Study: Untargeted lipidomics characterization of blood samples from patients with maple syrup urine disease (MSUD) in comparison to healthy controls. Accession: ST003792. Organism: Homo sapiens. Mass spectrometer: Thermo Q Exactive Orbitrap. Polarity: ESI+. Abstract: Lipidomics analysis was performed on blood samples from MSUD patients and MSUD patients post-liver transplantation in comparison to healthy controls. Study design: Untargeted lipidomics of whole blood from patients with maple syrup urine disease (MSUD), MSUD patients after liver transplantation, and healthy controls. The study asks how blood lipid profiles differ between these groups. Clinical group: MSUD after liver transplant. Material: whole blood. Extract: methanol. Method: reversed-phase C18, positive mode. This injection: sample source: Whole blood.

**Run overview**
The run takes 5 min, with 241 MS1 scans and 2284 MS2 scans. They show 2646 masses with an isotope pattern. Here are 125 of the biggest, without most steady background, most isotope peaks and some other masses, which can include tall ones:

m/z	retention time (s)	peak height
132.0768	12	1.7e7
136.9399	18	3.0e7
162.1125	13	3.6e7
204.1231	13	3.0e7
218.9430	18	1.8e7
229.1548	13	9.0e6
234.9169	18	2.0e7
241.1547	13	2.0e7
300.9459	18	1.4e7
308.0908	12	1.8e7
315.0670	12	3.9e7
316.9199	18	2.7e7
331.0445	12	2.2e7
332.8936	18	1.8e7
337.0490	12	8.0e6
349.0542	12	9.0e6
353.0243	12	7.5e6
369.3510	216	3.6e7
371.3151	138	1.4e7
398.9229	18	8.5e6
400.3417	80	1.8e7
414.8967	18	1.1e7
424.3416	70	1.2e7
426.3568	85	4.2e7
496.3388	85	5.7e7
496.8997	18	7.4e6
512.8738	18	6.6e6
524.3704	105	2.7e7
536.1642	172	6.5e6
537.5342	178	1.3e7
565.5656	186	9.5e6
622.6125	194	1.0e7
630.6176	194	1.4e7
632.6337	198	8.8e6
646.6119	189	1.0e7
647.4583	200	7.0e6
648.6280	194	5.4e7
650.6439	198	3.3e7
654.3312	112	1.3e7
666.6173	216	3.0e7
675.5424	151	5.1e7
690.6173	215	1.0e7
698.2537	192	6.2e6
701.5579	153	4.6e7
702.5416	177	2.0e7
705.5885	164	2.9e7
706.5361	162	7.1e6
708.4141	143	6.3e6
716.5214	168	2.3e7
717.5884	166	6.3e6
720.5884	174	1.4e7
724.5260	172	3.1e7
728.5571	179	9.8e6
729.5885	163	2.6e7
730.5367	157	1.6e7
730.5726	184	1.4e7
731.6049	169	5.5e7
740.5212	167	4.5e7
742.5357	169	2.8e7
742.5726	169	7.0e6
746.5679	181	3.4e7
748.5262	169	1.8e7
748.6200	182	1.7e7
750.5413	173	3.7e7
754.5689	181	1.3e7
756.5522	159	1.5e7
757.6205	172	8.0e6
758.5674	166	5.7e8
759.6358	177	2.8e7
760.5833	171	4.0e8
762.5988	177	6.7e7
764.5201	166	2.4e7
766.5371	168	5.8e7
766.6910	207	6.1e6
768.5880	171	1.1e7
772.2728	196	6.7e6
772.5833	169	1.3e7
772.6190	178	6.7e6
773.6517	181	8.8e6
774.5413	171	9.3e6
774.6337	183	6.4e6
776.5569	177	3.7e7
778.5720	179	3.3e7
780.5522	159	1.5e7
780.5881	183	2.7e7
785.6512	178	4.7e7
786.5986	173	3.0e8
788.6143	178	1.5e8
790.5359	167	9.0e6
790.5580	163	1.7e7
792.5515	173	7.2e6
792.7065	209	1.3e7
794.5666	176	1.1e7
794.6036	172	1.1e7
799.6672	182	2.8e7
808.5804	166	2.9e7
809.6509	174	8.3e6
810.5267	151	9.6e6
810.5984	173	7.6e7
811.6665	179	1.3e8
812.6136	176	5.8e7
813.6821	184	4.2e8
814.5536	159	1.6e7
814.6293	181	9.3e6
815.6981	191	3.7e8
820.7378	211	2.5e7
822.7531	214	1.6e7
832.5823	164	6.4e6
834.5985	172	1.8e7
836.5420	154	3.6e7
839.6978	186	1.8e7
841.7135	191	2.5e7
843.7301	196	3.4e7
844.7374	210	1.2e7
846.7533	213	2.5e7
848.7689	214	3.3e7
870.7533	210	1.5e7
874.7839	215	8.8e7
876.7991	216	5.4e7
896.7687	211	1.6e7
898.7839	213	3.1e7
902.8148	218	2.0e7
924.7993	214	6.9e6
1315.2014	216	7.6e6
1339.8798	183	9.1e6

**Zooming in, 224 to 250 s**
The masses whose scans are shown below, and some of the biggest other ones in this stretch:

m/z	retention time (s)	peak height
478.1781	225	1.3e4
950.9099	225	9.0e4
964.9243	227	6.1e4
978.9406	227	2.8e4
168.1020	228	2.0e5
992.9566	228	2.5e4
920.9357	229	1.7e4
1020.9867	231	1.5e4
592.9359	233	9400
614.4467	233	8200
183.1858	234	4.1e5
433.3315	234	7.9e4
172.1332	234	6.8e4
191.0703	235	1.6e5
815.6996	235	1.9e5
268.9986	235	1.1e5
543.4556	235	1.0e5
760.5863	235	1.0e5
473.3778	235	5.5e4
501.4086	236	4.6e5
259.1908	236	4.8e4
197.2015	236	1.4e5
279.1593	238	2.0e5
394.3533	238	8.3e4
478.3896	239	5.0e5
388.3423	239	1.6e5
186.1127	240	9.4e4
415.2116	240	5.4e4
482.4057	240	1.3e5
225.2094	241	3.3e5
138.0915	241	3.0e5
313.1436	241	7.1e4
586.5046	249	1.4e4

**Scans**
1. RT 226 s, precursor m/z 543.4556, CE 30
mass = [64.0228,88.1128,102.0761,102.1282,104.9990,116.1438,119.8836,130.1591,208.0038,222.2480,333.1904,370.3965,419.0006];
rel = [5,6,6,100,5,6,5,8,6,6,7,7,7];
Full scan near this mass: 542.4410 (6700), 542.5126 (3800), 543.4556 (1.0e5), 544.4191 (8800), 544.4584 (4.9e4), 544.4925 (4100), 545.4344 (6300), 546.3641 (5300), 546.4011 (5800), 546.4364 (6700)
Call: The ion is C27H63N2O8+. This ion alone may not settle the call. Estimated probability 0.94.
Peaks: 88.1128 = C5H14N+; 102.1282 = C6H16N+; 116.1438 = C7H18N+; 130.1591 = C8H20N+

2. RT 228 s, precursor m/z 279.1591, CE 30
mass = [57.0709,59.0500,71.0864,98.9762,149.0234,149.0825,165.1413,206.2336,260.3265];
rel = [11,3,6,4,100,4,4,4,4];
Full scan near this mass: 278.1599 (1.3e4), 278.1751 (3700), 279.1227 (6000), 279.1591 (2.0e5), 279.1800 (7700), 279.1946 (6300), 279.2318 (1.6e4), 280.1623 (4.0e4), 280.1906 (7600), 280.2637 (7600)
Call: Likely formula C16H22O4 ([M+H]+, ion C16H23O4+). Estimated probability 0.96.
Peaks: 57.0709 = C4H9+; 71.0864 = C5H11+; 149.0234 = C8H5O3+

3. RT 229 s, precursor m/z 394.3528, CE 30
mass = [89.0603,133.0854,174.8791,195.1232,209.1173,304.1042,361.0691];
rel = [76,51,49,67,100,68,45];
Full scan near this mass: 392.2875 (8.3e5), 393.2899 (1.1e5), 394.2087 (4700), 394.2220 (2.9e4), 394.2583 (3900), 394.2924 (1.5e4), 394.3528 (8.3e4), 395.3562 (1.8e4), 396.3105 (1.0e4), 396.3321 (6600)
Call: Ion formula probably C21H48NO5+. The call may need more than this one scan.

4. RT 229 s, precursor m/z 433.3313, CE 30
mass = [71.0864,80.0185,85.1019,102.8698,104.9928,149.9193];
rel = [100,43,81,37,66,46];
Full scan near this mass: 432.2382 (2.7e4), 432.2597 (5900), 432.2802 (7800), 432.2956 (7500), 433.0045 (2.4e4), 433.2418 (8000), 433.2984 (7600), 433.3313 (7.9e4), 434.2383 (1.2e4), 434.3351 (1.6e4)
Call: Ion formula probably C27H45O4+. Some main peaks are unassigned, so the spectrum may be mixed.

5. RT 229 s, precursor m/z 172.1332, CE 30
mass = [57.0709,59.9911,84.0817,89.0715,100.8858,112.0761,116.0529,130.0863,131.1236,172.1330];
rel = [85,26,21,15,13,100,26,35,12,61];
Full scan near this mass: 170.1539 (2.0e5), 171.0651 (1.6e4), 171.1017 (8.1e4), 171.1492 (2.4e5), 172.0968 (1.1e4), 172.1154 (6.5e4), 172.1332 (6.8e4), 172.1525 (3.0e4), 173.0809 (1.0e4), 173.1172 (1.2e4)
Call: Likely formula C9H17NO2 ([M+H]+, ion C9H18NO2+). Estimated probability 0.72. The spectrum may be mixed.
Peaks: 57.0709 = C4H9+; 84.0817 = C5H10N+; 112.0761 = C6H10NO+; 130.0863 = C6H12NO2+; 172.1330 = C9H18NO2+ (precursor)

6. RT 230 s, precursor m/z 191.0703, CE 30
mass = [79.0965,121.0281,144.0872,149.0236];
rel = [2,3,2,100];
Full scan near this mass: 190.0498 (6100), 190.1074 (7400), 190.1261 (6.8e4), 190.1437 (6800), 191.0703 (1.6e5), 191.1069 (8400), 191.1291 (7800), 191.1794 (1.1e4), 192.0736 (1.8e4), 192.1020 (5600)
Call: Ion formula probably C11H11O3+. Estimated probability 0.88.
Chance of each structure for C11H10O3 [M+H]+: 2-methyl-4-oxo-2,3-dihydrochromene-6-carbaldehyde, CC1CC(=O)c2cc(C=O)ccc2O1: 0.24; not listed: 0.76
Peaks: 149.0236 = C8H5O3+

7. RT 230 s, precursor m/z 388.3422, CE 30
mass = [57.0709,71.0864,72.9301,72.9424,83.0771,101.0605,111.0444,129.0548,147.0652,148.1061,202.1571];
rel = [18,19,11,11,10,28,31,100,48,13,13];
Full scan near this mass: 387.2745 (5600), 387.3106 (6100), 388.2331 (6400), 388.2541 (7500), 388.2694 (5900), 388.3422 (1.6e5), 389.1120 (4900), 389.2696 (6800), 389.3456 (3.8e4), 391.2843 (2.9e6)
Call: The ion is C22H46NO4+. Estimated probability 1.00.
Peaks: 57.0709 = C4H9+; 71.0864 = C5H11+; 101.0605 = C5H9O2+; 111.0444 = C6H7O2+; 129.0548 = C6H9O3+; 147.0652 = C6H11O4+

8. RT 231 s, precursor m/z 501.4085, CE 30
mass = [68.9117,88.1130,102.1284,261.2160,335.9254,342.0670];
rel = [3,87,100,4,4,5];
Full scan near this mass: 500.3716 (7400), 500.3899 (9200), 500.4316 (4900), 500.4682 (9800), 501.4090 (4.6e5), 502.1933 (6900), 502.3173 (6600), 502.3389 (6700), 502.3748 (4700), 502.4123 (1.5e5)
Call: Tentative formulas, best first: C28H57N2O3S+ 0.16.

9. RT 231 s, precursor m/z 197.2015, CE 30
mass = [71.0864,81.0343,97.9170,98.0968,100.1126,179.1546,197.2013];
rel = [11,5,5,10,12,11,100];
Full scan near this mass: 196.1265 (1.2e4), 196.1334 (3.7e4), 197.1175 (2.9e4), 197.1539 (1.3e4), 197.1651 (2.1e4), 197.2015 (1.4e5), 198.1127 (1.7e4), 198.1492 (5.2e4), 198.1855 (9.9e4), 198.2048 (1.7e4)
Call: Ion formula probably C12H25N2+. Estimated probability 0.82.
Peaks: 71.0864 = C5H11+; 98.0968 = C6H12N+; 100.1126 = C6H14N+; 197.2013 = C12H25N2+ (precursor)

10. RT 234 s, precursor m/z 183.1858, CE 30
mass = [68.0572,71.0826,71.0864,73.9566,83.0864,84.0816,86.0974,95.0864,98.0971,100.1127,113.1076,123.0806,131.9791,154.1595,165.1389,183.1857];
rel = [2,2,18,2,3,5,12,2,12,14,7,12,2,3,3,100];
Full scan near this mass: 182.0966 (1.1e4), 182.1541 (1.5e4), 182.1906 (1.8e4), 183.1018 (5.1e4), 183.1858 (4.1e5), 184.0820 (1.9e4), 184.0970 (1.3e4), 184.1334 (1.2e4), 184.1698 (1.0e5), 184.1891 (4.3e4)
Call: The ion is C11H23N2+. Estimated probability 0.95.
Chance of each structure for C11H22N2 [M+H]+: N,N'-dipentylmethanediimine, CCCCCN=C=NCCCCC: 0.10; not listed: 0.90
Peaks: 71.0864 = C5H11+; 83.0864 = C6H11+; 84.0816 = C5H10N+; 86.0974 = C5H12N+; 95.0864 = C7H11+; 98.0971 = C6H12N+; 100.1127 = C6H14N+; 113.1076 = C6H13N2+; 154.1595 = C10H20N+; 183.1857 = C11H23N2+ (precursor)

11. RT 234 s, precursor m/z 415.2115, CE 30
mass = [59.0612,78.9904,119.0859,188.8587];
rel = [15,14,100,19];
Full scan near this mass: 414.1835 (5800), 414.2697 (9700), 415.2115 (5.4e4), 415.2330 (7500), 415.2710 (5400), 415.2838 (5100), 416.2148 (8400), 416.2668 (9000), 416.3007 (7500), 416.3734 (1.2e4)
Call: Tentatively Schizandrin, COc1cc2c(c(OC)c1OC)-c1c(cc(OC)c(OC)c1OC)CC(C)(O)C(C)C2 or a related isomer (C24H32O7, [M+H-H2O]+). Estimated probability 0.52.
Chance of each structure: Schizandrin, COc1cc2c(c(OC)c1OC)-c1c(cc(OC)c(OC)c1OC)CC(C)(O)C(C)C2 as [M+H-H2O]+: 0.34; Dimethyldibenzylidene sorbitol, Cc1ccc(C2OC3COC(c4ccc(C)c(C)c4)OC3C(C(O)CO)O2)cc1C as [M+H]+: 0.05; not listed: 0.61
Peaks: 119.0859 = C9H11+

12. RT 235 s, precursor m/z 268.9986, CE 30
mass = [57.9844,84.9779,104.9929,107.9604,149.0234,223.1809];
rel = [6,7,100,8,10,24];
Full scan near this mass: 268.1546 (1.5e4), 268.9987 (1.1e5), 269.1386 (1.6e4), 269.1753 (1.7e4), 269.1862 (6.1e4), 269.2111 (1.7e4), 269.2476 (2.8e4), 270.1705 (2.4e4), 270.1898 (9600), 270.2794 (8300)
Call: Reads as salt cluster ion (C6H9O6Na4+). A better scan would help confirm this. Estimated probability 0.95. The spectrum may be mixed.

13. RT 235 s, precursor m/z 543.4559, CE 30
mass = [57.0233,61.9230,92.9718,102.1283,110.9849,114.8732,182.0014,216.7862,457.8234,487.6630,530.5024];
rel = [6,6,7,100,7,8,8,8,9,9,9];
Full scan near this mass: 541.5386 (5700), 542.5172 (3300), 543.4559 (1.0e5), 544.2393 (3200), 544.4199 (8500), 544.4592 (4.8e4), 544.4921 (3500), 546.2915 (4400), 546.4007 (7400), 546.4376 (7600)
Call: Ion formula probably C27H63N2O8+. This ion alone may not settle the call. Estimated probability 0.79.
Peaks: 102.1283 = C6H16N+

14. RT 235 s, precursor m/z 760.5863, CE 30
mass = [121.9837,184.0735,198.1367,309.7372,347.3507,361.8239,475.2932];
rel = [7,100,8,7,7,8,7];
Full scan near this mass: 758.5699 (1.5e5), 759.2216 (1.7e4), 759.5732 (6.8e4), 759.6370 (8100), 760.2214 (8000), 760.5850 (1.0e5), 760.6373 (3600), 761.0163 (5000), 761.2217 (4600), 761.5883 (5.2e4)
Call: [M+H]+ of PC 34:1, C42H82NO8P (rule-based lipid annotation). Only the total of carbons and double bonds is known.
Peaks: 184.0735 = C5H15NO4P+

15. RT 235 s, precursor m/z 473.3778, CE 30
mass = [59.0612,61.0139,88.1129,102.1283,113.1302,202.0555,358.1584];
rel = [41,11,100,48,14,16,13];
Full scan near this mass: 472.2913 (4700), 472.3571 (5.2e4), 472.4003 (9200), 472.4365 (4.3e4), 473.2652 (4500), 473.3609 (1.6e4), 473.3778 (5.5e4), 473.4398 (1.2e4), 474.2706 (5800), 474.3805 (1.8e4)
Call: Unknown.

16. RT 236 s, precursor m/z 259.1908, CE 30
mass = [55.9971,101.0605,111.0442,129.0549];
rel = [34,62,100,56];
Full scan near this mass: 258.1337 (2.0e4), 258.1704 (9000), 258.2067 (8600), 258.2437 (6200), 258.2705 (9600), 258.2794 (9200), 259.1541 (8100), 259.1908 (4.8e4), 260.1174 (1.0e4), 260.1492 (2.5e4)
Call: Likely formula C14H26O4 ([M+H]+, ion C14H27O4+). Estimated probability 0.99.
Chance of each structure for C14H26O4 [M+H]+: dibutyladipate, CCCCOC(=O)CCCCC(=O)OCCCC: 0.28; Diisobutyl adipate, CC(C)COC(=O)CCCCC(=O)OCC(C)C: 0.08; Mono(2-ethylhexyl) adipate, CCCCC(CC)COC(=O)CCCCC(=O)O: 0.03; not listed: 0.61
Peaks: 101.0605 = C5H9O2+; 111.0442 = C6H7O2+; 129.0549 = C6H9O3+

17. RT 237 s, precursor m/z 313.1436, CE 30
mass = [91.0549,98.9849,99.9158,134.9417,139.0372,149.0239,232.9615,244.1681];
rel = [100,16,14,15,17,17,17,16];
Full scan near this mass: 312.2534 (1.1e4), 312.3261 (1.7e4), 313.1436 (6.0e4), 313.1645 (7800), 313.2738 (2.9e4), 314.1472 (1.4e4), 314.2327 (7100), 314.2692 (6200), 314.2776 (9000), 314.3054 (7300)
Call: Tentatively Benzyl butyl phthalate, CCCCOC(=O)c1ccccc1C(=O)OCc1ccccc1 or a related isomer (C19H20O4, [M+H]+). Estimated probability 0.64. Class: Benzene and substituted derivatives.
Peaks: 91.0549 = C7H7+; 149.0239 = C8H5O3+

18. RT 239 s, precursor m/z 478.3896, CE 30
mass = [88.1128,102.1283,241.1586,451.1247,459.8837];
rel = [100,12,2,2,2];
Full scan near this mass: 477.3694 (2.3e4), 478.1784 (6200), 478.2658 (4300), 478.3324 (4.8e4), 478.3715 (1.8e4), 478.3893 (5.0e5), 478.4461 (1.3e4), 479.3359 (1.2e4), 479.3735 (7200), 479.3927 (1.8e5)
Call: Ion formula probably C29H52NO4+. Estimated probability 0.74.
Peaks: 88.1128 = C5H14N+; 102.1283 = C6H16N+

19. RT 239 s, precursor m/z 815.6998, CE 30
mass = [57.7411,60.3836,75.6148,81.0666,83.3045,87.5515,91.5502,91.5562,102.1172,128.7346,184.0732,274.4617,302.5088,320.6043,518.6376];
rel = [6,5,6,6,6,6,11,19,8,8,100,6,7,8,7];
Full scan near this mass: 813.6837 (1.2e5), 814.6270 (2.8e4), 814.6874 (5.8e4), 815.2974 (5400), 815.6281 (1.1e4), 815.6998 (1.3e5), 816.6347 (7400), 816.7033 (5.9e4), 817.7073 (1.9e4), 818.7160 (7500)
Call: Likely formula C47H95N2O6P ([M+H]+, ion C47H96N2O6P+). Estimated probability 0.89. Class: Sphingolipids.
Peaks: 184.0732 = C5H15NO4P+

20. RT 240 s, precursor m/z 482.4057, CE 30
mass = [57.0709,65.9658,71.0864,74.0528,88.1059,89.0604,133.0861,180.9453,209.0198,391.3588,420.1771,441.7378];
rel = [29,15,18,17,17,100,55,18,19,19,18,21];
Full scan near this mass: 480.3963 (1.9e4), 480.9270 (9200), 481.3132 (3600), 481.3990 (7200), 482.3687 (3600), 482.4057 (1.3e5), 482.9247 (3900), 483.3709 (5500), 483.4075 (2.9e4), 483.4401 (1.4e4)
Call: Likely formula C25H52O7 ([M+NH4]+, ion C25H56NO7+). A better scan would help confirm this. Estimated probability 0.89.
Chance of each structure for C25H52O7 [M+NH4]+: CCCCCCCCCCCCCOCCOCCOCCOCCOCCOCCO: 0.34; not listed: 0.66
Peaks: 57.0709 = C4H9+; 71.0864 = C5H11+

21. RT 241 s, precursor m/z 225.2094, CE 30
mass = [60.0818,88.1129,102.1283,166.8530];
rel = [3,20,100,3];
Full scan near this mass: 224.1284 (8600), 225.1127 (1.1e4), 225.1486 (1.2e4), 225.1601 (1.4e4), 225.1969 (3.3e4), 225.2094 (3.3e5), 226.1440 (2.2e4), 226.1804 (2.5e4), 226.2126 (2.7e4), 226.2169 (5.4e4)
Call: Unassigned.

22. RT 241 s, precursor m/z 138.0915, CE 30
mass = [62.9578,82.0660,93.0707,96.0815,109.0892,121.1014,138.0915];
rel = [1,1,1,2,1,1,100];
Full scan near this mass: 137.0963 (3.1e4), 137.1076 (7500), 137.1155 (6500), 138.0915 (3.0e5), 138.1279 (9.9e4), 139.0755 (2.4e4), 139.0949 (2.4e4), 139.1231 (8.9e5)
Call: The ion is C8H12NO+. Estimated probability 0.96.
Peaks: 82.0660 = C5H8N+; 93.0707 = C7H9+; 96.0815 = C6H10N+; 138.0915 = C8H12NO+ (precursor)

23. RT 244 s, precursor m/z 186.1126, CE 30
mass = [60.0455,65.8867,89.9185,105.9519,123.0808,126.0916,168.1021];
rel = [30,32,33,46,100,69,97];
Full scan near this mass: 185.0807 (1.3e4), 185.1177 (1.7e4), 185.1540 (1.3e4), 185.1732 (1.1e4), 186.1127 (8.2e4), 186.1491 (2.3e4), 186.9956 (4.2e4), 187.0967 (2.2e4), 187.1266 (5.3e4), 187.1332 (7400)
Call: The ion is C9H16NO3+. Estimated probability 0.99.
Peaks: 60.0455 = C2H6NO+; 123.0808 = C8H11O+; 126.0916 = C7H12NO+; 168.1021 = C9H14NO2+

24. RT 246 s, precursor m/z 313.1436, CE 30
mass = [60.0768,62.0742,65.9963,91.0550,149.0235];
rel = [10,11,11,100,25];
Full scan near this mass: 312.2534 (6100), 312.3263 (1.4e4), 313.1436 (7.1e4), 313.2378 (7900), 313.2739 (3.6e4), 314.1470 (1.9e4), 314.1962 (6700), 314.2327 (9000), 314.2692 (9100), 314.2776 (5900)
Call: Benzyl butyl phthalate, CCCCOC(=O)c1ccccc1C(=O)OCc1ccccc1 or a close isomer (C19H20O4, [M+H]+). Estimated probability 0.90.
Peaks: 91.0550 = C7H7+; 149.0235 = C8H5O3+

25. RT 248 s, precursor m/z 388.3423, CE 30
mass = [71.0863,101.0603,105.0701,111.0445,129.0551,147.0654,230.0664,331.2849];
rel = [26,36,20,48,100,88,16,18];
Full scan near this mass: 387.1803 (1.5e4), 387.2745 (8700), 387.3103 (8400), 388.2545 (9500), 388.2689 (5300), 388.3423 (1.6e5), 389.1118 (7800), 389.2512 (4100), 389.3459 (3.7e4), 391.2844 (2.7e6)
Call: The ion is C22H46NO4+. Estimated probability 1.00.
Peaks: 71.0863 = C5H11+; 101.0603 = C5H9O2+; 105.0701 = C8H9+; 111.0445 = C6H7O2+; 129.0551 = C6H9O3+; 147.0654 = C6H11O4+; 331.2849 = C19H39O4+

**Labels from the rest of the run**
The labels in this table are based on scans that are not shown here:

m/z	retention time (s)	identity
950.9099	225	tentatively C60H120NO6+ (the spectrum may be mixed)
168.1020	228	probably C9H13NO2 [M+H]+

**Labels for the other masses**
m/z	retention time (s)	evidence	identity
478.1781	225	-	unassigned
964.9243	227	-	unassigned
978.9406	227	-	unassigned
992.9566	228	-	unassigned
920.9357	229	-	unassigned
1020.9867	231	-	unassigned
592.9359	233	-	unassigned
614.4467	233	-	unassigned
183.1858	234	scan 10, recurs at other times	C11H23N2+ (perhaps background, or a peak's tail)
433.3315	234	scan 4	tentatively C27H45O4+ (the spectrum may be mixed)
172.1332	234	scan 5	probably C9H17NO2 [M+H]+ (the spectrum may be mixed)
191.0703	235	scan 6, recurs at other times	tentatively C11H11O3+ (perhaps background, or a peak's tail)
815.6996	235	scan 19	probably C47H95N2O6P [M+H]+
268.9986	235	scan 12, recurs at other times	probably a salt cluster ion (perhaps background, or a peak's tail)
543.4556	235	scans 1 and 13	probably C27H63N2O8+
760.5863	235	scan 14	PC 34:1, C42H82NO8P [M+H]+
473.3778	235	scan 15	unassigned
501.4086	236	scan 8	unassigned
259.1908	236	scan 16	probably C14H26O4 [M+H]+
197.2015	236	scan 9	tentatively C12H25N2+
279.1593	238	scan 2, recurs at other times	probably C16H22O4 [M+H]+ (perhaps background, or a peak's tail)
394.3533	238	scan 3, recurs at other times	tentatively C21H48NO5+ (perhaps background, or a peak's tail)
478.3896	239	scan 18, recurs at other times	tentatively C29H52NO4+ (perhaps background, or a peak's tail)
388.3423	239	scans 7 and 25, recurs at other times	C22H46NO4+ (perhaps background, or a peak's tail)
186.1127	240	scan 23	C9H16NO3+
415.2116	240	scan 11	tentatively Schizandrin or an isomer, C24H32O7 [M+H-H2O]+
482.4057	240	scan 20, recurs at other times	probably C25H52O7 [M+NH4]+ (perhaps background, or a peak's tail)
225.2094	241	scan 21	unassigned
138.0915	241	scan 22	C8H12NO+
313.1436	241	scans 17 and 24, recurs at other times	Benzyl butyl phthalate or an isomer, C19H20O4 [M+H]+, usually a lab contaminant (perhaps background, or a peak's tail)
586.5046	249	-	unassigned